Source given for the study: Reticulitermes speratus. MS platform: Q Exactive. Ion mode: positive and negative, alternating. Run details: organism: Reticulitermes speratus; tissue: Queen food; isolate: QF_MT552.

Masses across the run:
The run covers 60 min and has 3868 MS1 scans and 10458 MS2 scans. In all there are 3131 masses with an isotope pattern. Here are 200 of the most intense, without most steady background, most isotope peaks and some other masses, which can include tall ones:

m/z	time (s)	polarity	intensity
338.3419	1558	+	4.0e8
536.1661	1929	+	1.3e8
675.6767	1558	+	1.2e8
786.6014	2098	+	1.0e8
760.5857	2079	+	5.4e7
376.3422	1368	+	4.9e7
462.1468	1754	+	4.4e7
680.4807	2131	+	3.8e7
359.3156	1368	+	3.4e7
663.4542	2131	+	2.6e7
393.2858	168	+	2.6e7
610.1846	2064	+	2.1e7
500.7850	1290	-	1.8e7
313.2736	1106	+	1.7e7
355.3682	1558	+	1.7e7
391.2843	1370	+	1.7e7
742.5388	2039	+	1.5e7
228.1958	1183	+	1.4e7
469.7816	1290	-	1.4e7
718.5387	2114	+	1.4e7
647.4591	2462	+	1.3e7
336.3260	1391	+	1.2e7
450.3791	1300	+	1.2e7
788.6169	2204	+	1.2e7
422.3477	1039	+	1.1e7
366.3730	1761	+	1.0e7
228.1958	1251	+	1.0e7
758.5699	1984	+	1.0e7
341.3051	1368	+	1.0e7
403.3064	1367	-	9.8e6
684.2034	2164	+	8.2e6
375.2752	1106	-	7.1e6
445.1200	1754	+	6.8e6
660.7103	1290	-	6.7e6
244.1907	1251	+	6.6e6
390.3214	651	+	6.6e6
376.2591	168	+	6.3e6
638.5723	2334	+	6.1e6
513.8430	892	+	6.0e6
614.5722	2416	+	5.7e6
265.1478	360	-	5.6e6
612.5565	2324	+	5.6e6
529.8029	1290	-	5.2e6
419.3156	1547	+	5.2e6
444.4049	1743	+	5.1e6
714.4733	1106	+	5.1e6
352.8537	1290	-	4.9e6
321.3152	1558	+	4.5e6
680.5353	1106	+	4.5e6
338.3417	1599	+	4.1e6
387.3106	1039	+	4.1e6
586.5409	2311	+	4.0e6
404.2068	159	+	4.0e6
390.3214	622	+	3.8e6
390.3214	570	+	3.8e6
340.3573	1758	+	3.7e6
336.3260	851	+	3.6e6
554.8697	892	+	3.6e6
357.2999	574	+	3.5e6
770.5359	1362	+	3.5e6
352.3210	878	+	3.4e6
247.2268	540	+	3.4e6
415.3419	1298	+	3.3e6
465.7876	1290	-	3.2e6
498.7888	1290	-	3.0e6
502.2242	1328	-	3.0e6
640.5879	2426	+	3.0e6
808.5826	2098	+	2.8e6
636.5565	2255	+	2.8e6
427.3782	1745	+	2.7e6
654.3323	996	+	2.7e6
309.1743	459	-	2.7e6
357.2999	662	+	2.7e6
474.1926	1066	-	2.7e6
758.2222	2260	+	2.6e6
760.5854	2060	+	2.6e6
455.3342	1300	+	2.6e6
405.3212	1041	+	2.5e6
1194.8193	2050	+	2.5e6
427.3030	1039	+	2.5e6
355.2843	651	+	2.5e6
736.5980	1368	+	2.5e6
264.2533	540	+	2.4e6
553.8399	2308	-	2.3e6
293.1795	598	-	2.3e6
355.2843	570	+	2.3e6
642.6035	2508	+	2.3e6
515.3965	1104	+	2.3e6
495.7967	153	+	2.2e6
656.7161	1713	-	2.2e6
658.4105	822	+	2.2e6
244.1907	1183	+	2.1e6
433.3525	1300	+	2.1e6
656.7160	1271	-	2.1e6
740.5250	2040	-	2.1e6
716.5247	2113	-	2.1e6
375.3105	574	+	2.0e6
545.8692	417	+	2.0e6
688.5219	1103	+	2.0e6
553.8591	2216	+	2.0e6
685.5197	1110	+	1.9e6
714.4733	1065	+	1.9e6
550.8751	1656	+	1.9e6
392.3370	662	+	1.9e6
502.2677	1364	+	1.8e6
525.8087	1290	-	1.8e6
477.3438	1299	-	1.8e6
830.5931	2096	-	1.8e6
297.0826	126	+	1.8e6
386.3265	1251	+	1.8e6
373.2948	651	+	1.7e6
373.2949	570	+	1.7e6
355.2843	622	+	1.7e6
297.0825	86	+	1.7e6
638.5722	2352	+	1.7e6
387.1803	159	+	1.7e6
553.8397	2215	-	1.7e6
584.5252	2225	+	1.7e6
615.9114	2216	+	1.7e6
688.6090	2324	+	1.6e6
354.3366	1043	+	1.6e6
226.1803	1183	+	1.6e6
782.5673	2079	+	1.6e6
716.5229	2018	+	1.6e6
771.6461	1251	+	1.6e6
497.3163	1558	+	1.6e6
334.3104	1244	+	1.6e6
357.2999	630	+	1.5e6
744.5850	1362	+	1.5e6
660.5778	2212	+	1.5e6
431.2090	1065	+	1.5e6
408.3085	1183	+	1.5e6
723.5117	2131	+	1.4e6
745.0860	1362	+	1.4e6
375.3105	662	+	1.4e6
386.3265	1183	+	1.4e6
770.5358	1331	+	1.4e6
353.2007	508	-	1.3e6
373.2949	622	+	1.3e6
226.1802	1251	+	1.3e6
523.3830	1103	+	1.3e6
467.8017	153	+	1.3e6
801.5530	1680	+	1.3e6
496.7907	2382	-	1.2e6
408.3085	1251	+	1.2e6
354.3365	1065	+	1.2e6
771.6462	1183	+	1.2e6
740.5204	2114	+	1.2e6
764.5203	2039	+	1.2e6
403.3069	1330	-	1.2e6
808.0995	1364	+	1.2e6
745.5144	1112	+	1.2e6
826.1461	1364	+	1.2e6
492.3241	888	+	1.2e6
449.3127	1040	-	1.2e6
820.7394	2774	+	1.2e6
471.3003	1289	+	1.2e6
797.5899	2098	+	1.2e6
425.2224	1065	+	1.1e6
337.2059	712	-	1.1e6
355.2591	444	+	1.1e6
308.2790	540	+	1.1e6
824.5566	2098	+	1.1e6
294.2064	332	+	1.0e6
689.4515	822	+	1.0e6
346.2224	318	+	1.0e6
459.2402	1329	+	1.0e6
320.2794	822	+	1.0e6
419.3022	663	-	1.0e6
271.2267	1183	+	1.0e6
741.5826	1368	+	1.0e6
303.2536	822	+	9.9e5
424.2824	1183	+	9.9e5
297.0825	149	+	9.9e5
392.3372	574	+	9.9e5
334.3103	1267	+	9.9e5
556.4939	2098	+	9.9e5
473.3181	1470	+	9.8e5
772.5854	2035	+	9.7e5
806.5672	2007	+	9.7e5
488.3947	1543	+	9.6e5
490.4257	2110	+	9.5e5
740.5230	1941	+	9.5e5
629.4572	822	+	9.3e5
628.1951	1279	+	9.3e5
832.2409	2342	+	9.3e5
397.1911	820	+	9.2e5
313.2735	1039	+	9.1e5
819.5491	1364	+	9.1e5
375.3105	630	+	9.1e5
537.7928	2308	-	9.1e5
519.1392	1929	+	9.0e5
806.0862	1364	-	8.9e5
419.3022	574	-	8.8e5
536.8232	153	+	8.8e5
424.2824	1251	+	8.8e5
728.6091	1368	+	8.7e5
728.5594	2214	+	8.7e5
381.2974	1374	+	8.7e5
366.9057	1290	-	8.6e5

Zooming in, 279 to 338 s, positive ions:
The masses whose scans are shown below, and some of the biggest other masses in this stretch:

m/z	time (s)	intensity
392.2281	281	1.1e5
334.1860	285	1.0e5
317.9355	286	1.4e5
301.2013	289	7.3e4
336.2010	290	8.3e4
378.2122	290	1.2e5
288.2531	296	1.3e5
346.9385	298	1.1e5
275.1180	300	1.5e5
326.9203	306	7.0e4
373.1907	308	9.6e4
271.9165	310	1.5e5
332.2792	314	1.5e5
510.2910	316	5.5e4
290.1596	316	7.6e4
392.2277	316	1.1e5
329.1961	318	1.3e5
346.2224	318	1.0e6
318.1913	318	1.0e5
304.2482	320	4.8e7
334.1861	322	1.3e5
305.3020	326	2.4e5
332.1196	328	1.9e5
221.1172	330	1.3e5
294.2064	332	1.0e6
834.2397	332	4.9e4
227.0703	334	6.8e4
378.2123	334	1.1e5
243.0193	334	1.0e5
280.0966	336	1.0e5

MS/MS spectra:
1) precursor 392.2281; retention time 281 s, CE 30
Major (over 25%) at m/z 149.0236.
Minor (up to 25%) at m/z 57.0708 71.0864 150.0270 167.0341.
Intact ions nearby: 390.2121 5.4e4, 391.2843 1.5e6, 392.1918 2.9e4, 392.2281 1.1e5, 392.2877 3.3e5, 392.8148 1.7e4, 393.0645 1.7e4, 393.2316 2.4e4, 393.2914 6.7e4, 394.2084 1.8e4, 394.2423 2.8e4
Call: Ion formula probably C18H34NO8+. The call may need more than this one scan. Estimated probability 0.73. The spectrum may be mixed.
Annotated peaks: 57.0708 C4H9+; 71.0864 C5H11+; 149.0236 C8H5O3+; 167.0341 C8H7O4+

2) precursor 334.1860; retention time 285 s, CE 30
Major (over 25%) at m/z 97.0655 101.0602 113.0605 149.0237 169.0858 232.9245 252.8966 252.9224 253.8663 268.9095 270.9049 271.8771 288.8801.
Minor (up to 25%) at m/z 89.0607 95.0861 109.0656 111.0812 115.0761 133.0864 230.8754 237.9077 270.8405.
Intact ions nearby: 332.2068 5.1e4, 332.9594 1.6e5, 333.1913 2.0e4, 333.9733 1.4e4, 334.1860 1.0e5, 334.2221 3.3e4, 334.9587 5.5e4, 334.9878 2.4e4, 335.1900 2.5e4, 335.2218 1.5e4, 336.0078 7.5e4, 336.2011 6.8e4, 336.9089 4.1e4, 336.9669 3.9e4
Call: No confident match or formula.

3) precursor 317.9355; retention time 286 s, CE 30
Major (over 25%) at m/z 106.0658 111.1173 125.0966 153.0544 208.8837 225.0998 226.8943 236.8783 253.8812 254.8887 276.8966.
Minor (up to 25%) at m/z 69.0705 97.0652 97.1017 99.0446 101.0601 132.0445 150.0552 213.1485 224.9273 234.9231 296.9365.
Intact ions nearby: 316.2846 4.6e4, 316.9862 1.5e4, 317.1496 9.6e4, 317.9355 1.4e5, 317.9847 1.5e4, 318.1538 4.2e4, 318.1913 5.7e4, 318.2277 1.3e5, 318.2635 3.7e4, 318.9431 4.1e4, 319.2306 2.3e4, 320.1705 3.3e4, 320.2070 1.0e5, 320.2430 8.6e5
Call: Unknown. The spectrum may be mixed.

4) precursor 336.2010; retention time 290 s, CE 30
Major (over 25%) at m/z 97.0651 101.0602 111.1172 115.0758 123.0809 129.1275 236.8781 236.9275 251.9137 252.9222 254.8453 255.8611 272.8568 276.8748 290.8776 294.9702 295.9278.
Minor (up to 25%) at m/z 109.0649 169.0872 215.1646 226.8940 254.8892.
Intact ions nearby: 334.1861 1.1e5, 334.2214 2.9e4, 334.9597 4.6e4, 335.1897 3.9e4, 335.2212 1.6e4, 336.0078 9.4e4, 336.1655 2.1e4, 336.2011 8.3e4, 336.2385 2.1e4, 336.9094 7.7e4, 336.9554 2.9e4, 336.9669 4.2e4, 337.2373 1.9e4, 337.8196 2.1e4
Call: Unassigned. The spectrum may be mixed.

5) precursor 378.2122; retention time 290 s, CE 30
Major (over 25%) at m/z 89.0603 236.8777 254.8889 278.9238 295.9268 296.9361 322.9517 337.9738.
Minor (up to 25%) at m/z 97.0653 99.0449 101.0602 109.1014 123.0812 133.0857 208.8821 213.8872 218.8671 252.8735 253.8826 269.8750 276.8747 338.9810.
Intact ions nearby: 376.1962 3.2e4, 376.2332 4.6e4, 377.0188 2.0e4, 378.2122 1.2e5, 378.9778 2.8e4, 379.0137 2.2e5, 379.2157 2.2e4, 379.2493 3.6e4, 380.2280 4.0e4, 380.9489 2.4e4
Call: Ion formula probably C17H32NO8+. The call may need more than this one scan. Some main peaks are unassigned, so the spectrum may be mixed.

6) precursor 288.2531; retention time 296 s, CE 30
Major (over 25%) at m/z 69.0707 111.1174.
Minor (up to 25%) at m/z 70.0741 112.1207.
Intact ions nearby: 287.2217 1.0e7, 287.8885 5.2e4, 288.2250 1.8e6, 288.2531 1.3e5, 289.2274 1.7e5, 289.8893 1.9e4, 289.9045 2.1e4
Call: The ion is C16H34NO3+. Estimated probability 0.99.
Annotated peaks: 69.0707 C5H9+; 111.1174 C8H15+

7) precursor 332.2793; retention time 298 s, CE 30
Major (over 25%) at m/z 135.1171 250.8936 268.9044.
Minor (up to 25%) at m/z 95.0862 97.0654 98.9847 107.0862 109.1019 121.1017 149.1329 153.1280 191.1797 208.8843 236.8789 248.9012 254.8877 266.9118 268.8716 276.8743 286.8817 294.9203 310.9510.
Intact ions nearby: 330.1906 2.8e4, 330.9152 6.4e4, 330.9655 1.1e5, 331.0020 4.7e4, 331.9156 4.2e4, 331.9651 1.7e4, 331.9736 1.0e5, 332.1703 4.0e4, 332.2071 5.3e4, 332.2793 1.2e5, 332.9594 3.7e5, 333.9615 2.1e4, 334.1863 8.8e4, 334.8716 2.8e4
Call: No annotation. The spectrum may be mixed.

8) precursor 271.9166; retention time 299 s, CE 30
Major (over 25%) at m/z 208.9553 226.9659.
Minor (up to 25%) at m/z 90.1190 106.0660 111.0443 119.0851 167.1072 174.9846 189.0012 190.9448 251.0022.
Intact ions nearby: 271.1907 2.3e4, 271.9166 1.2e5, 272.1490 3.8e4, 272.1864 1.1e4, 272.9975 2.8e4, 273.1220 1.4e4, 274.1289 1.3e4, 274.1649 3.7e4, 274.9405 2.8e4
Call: Not annotated.

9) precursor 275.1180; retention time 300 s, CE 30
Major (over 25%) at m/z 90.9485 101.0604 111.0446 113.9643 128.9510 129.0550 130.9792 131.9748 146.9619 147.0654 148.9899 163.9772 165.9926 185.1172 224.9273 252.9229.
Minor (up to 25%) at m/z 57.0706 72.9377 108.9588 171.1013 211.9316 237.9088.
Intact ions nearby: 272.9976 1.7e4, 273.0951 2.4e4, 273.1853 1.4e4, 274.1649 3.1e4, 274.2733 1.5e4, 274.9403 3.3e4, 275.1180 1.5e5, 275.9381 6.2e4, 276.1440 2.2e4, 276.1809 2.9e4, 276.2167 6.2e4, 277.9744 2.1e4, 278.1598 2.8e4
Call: Probably not a sample metabolite as such: iron adduct ion, FeC11H25NO3+. Estimated probability 0.91.

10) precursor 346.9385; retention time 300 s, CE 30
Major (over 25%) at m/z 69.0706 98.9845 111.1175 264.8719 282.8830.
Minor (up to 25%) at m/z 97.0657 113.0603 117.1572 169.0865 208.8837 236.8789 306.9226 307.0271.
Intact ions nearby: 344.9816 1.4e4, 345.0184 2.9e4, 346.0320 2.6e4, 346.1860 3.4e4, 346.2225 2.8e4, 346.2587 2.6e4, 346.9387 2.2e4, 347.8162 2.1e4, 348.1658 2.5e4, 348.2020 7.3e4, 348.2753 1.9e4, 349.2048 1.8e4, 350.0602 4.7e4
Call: Unknown. The spectrum may be mixed.

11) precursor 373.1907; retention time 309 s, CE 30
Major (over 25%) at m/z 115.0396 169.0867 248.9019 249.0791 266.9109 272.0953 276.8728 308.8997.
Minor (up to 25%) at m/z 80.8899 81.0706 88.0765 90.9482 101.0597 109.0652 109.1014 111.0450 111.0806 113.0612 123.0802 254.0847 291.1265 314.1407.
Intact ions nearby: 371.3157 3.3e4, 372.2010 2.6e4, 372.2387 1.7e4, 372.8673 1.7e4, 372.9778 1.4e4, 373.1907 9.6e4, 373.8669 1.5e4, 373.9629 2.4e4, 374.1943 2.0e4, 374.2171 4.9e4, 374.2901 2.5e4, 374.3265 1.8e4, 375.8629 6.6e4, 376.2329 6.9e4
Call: Unknown.

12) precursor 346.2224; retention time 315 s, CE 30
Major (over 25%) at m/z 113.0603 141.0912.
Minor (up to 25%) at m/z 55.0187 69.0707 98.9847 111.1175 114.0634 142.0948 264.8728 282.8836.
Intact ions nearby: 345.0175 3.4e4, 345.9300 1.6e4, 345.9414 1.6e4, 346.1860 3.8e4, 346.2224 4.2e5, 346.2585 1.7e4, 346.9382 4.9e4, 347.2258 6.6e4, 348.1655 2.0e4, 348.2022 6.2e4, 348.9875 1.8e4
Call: C17H32NO6+; most likely C17H28O6 as [M+NH4]+. No structure assigned. Estimated probability 0.95.
Annotated peaks: 55.0187 C3H3O+; 69.0707 C5H9+; 111.1175 C8H15+; 113.0603 C6H9O2+; 141.0912 C8H13O2+

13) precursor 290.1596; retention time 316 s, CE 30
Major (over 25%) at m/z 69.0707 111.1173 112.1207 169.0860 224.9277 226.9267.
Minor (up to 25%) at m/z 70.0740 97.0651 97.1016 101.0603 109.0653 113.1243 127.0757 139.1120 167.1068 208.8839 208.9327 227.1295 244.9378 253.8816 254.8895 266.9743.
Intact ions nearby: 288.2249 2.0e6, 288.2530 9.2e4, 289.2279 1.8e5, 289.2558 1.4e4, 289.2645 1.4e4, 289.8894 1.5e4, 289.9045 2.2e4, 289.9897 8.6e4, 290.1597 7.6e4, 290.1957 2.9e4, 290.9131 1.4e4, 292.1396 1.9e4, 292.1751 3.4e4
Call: Ion formula probably C13H24NO6+. Some main peaks are unassigned, so the spectrum may be mixed. The spectrum may be mixed.

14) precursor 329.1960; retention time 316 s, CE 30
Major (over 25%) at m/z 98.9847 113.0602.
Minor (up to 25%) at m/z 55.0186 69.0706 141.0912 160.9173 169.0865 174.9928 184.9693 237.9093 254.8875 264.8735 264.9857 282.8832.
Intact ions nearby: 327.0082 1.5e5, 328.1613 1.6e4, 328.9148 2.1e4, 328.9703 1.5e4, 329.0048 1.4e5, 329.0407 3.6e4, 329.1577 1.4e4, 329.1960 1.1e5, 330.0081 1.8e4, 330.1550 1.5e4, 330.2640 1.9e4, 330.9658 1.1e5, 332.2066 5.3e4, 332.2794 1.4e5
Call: Elutes with scan 12, and together they fit one molecule, C17H28O6, as [M+NH4]+ there and [M+H]+ here. The ion is then C17H29O6+.

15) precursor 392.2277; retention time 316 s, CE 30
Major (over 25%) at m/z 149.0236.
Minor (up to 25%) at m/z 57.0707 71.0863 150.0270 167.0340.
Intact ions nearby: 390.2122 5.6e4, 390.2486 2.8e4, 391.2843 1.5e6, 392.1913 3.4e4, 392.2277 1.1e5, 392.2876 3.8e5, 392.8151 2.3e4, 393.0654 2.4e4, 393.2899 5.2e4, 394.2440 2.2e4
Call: Ion formula probably C18H34NO8+. The call may need more than this one scan. Estimated probability 0.73. The spectrum may be mixed.
Annotated peaks: 57.0707 C4H9+; 71.0863 C5H11+; 149.0236 C8H5O3+; 167.0340 C8H7O4+

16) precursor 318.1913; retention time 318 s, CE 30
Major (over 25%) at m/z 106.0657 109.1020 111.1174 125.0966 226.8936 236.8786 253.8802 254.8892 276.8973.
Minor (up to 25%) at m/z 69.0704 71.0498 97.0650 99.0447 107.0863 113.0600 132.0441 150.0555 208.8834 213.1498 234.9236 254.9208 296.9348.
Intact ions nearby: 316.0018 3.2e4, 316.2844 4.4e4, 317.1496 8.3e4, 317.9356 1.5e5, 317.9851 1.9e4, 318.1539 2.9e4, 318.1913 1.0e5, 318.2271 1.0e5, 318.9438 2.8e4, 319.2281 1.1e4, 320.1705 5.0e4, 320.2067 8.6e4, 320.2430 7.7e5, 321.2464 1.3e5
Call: Ion formula probably C15H28NO6+. The call may need more than this one scan. Estimated probability 0.75. The spectrum may be mixed.
Annotated peaks: 69.0704 C5H9+; 71.0498 C4H7O+; 97.0650 C6H9O+; 99.0447 C5H7O2+; 107.0863 C8H11+; 109.1020 C8H13+; 111.1174 C8H15+; 113.0600 C6H9O2+; 125.0966 C8H13O+; 150.0555 C8H8NO2+; 213.1498 C12H21O3+

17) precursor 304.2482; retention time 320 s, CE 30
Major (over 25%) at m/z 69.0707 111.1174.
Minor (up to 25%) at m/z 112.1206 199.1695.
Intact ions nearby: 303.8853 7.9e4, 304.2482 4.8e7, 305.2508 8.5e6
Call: [M+NH4]+ of C16H30O4, probably 2,2,4-Trimethyl-1,3-pentadienol diisobutyrate, CC(C)C(=O)OCC(C)(C)C(OC(=O)C(C)C)C(C)C. Estimated probability 0.87. Likely class: Carboxylic acids and derivatives.
Annotated peaks: 69.0707 C5H9+; 111.1174 C8H15+; 199.1695 C12H23O2+
Candidates for C16H30O4 [M+NH4]+, with the chance of each: 2,2,4-Trimethyl-1,3-pentadienol diisobutyrate, CC(C)C(=O)OCC(C)(C)C(OC(=O)C(C)C)C(C)C 87%; (3-butanoyloxy-2,2,4-trimethylpentyl) butanoate, CCCC(=O)OCC(C)(C)C(OC(=O)CCC)C(C)C 4%; none of these 9%

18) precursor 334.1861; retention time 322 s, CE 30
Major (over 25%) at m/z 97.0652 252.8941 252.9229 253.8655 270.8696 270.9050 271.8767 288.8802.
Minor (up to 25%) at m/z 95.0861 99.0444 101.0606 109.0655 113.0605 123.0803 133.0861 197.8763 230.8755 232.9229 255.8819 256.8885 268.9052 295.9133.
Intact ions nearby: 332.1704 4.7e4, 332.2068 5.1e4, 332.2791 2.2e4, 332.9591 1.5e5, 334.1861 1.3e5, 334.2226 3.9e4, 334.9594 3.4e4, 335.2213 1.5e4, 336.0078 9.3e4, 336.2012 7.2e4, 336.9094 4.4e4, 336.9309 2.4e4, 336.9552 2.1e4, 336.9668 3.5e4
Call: Ion formula probably C15H28NO7+. The call may need more than this one scan. Some main peaks are unassigned, so the spectrum may be mixed.

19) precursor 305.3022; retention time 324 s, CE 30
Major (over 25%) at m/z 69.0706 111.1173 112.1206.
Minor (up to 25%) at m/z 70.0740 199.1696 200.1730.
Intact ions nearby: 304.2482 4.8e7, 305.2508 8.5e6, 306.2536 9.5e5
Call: Ion formula probably C21H38N+. The selected precursor is its M+1 isotope peak. Estimated probability 0.56. The spectrum may be mixed.

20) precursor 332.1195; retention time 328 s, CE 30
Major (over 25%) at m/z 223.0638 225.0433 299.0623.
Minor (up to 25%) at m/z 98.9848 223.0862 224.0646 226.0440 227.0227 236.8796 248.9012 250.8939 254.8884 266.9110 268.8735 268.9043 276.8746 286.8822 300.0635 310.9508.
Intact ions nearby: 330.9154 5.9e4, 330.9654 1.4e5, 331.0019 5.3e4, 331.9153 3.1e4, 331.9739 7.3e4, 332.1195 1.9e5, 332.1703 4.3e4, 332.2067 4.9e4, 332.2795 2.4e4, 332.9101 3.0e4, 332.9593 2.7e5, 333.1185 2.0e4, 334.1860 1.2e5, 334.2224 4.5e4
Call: Reads as siloxane background ion. Estimated probability 0.95. The spectrum may be mixed.

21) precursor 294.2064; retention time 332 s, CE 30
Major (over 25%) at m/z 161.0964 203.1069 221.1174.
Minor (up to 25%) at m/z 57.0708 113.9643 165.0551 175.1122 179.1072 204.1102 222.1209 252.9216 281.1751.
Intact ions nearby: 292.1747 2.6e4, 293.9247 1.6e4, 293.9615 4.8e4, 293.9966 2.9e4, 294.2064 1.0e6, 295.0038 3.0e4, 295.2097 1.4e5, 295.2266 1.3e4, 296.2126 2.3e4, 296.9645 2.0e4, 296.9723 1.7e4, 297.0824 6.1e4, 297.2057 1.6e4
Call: The ion is C17H28NO3+. Estimated probability 1.00.
Annotated peaks: 57.0708 C4H9+; 161.0964 C11H13O+; 165.0551 C9H9O3+; 175.1122 C12H15O+; 179.1072 C11H15O2+; 221.1174 C13H17O3+ (C4H11N lost)

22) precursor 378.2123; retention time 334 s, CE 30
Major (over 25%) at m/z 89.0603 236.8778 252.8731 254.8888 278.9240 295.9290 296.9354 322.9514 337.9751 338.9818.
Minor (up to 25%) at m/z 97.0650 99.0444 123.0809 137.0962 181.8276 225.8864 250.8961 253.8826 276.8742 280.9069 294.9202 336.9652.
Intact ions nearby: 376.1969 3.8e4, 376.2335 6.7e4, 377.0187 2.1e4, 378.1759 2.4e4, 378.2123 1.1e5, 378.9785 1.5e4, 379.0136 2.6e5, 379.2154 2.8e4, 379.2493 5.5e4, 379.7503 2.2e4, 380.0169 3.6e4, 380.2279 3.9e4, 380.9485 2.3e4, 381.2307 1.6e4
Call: Ion formula probably C17H32NO8+. The call may need more than this one scan. Some main peaks are unassigned, so the spectrum may be mixed.

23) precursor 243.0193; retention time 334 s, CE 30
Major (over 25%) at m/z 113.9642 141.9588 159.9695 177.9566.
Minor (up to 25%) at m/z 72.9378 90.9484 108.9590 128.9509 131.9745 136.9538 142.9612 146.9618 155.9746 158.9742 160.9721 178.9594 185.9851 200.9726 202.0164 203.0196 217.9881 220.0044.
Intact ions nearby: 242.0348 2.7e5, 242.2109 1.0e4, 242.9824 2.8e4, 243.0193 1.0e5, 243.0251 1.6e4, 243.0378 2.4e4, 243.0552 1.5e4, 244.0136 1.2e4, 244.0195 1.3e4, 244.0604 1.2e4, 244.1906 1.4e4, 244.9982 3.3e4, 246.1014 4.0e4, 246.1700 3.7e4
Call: Reads as inorganic or metal-containing ion. Estimated probability 0.80.

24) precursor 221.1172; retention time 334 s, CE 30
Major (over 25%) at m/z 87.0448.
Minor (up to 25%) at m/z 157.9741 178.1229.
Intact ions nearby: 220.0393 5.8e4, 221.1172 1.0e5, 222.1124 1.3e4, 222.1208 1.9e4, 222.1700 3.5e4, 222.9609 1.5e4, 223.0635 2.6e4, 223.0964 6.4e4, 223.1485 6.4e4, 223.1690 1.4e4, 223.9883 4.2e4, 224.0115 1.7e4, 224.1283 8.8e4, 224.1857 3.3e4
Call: Elutes with scan 21, which has this ion among its fragments, so it may be a piece broken off in the ion source. From this scan alone: The ion is C13H17O3+. Estimated probability 0.93.
Annotated peaks: 87.0448 C4H7O2+

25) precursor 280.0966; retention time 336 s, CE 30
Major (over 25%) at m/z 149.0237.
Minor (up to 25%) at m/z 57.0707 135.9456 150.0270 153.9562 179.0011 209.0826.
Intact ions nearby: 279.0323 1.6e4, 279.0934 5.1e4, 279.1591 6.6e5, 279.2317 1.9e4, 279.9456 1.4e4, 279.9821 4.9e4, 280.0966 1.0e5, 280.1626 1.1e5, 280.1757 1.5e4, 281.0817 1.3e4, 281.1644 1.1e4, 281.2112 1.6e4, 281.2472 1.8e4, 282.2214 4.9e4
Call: Formula candidates: C17H14NO3+ 0.30. The spectrum may be mixed.

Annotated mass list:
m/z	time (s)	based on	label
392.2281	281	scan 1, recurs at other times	tentatively C18H34NO8+ (the spectrum may be mixed) (perhaps background, or a peak's tail)
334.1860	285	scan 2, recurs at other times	unassigned (perhaps background, or a peak's tail)
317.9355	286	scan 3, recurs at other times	unassigned (perhaps background, or a peak's tail)
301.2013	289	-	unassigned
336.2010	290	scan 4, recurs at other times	unassigned (perhaps background, or a peak's tail)
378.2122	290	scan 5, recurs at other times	tentatively C17H32NO8+ (the spectrum may be mixed) (perhaps background, or a peak's tail)
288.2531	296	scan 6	C16H34NO3+
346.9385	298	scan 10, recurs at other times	unassigned (perhaps background, or a peak's tail)
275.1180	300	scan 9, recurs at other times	probably an iron adduct ion (perhaps background, or a peak's tail)
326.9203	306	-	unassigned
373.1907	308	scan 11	unassigned
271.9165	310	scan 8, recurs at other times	unassigned (perhaps background, or a peak's tail)
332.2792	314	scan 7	unassigned
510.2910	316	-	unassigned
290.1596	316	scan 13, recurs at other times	tentatively C13H24NO6+ (the spectrum may be mixed) (perhaps background, or a peak's tail)
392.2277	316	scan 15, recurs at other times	tentatively C18H34NO8+ (the spectrum may be mixed) (perhaps background, or a peak's tail)
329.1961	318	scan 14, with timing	probably [M+H]+ of the molecule that gives 346.2224 (C17H28O6)
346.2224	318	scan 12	probably C17H28O6 [M+NH4]+
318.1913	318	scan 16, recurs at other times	tentatively C15H28NO6+ (the spectrum may be mixed) (perhaps background, or a peak's tail)
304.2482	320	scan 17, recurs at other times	likely 2,2,4-Trimethyl-1,3-pentadienol diisobutyrate, C16H30O4 [M+NH4]+, usually a lab contaminant (perhaps background, or a peak's tail)
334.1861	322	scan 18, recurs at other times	tentatively C15H28NO7+ (the spectrum may be mixed) (perhaps background, or a peak's tail)
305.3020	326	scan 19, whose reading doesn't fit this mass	unassigned
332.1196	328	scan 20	probably a siloxane background ion
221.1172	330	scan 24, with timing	C13H17O3+, probably an in-source fragment of the molecule that gives 294.2064 (C17H28NO3+)
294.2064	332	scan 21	C17H28NO3+
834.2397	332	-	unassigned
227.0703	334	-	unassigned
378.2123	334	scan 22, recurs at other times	tentatively C17H32NO8+ (the spectrum may be mixed) (perhaps background, or a peak's tail)
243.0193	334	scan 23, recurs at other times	probably an inorganic or metal-containing ion (perhaps background, or a peak's tail)
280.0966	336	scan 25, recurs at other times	unassigned (perhaps background, or a peak's tail)

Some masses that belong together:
- At 318 s, 2 masses probably come from one molecule, C17H28O6: 346.2224 [M+NH4]+ and 329.1961 [M+H]+.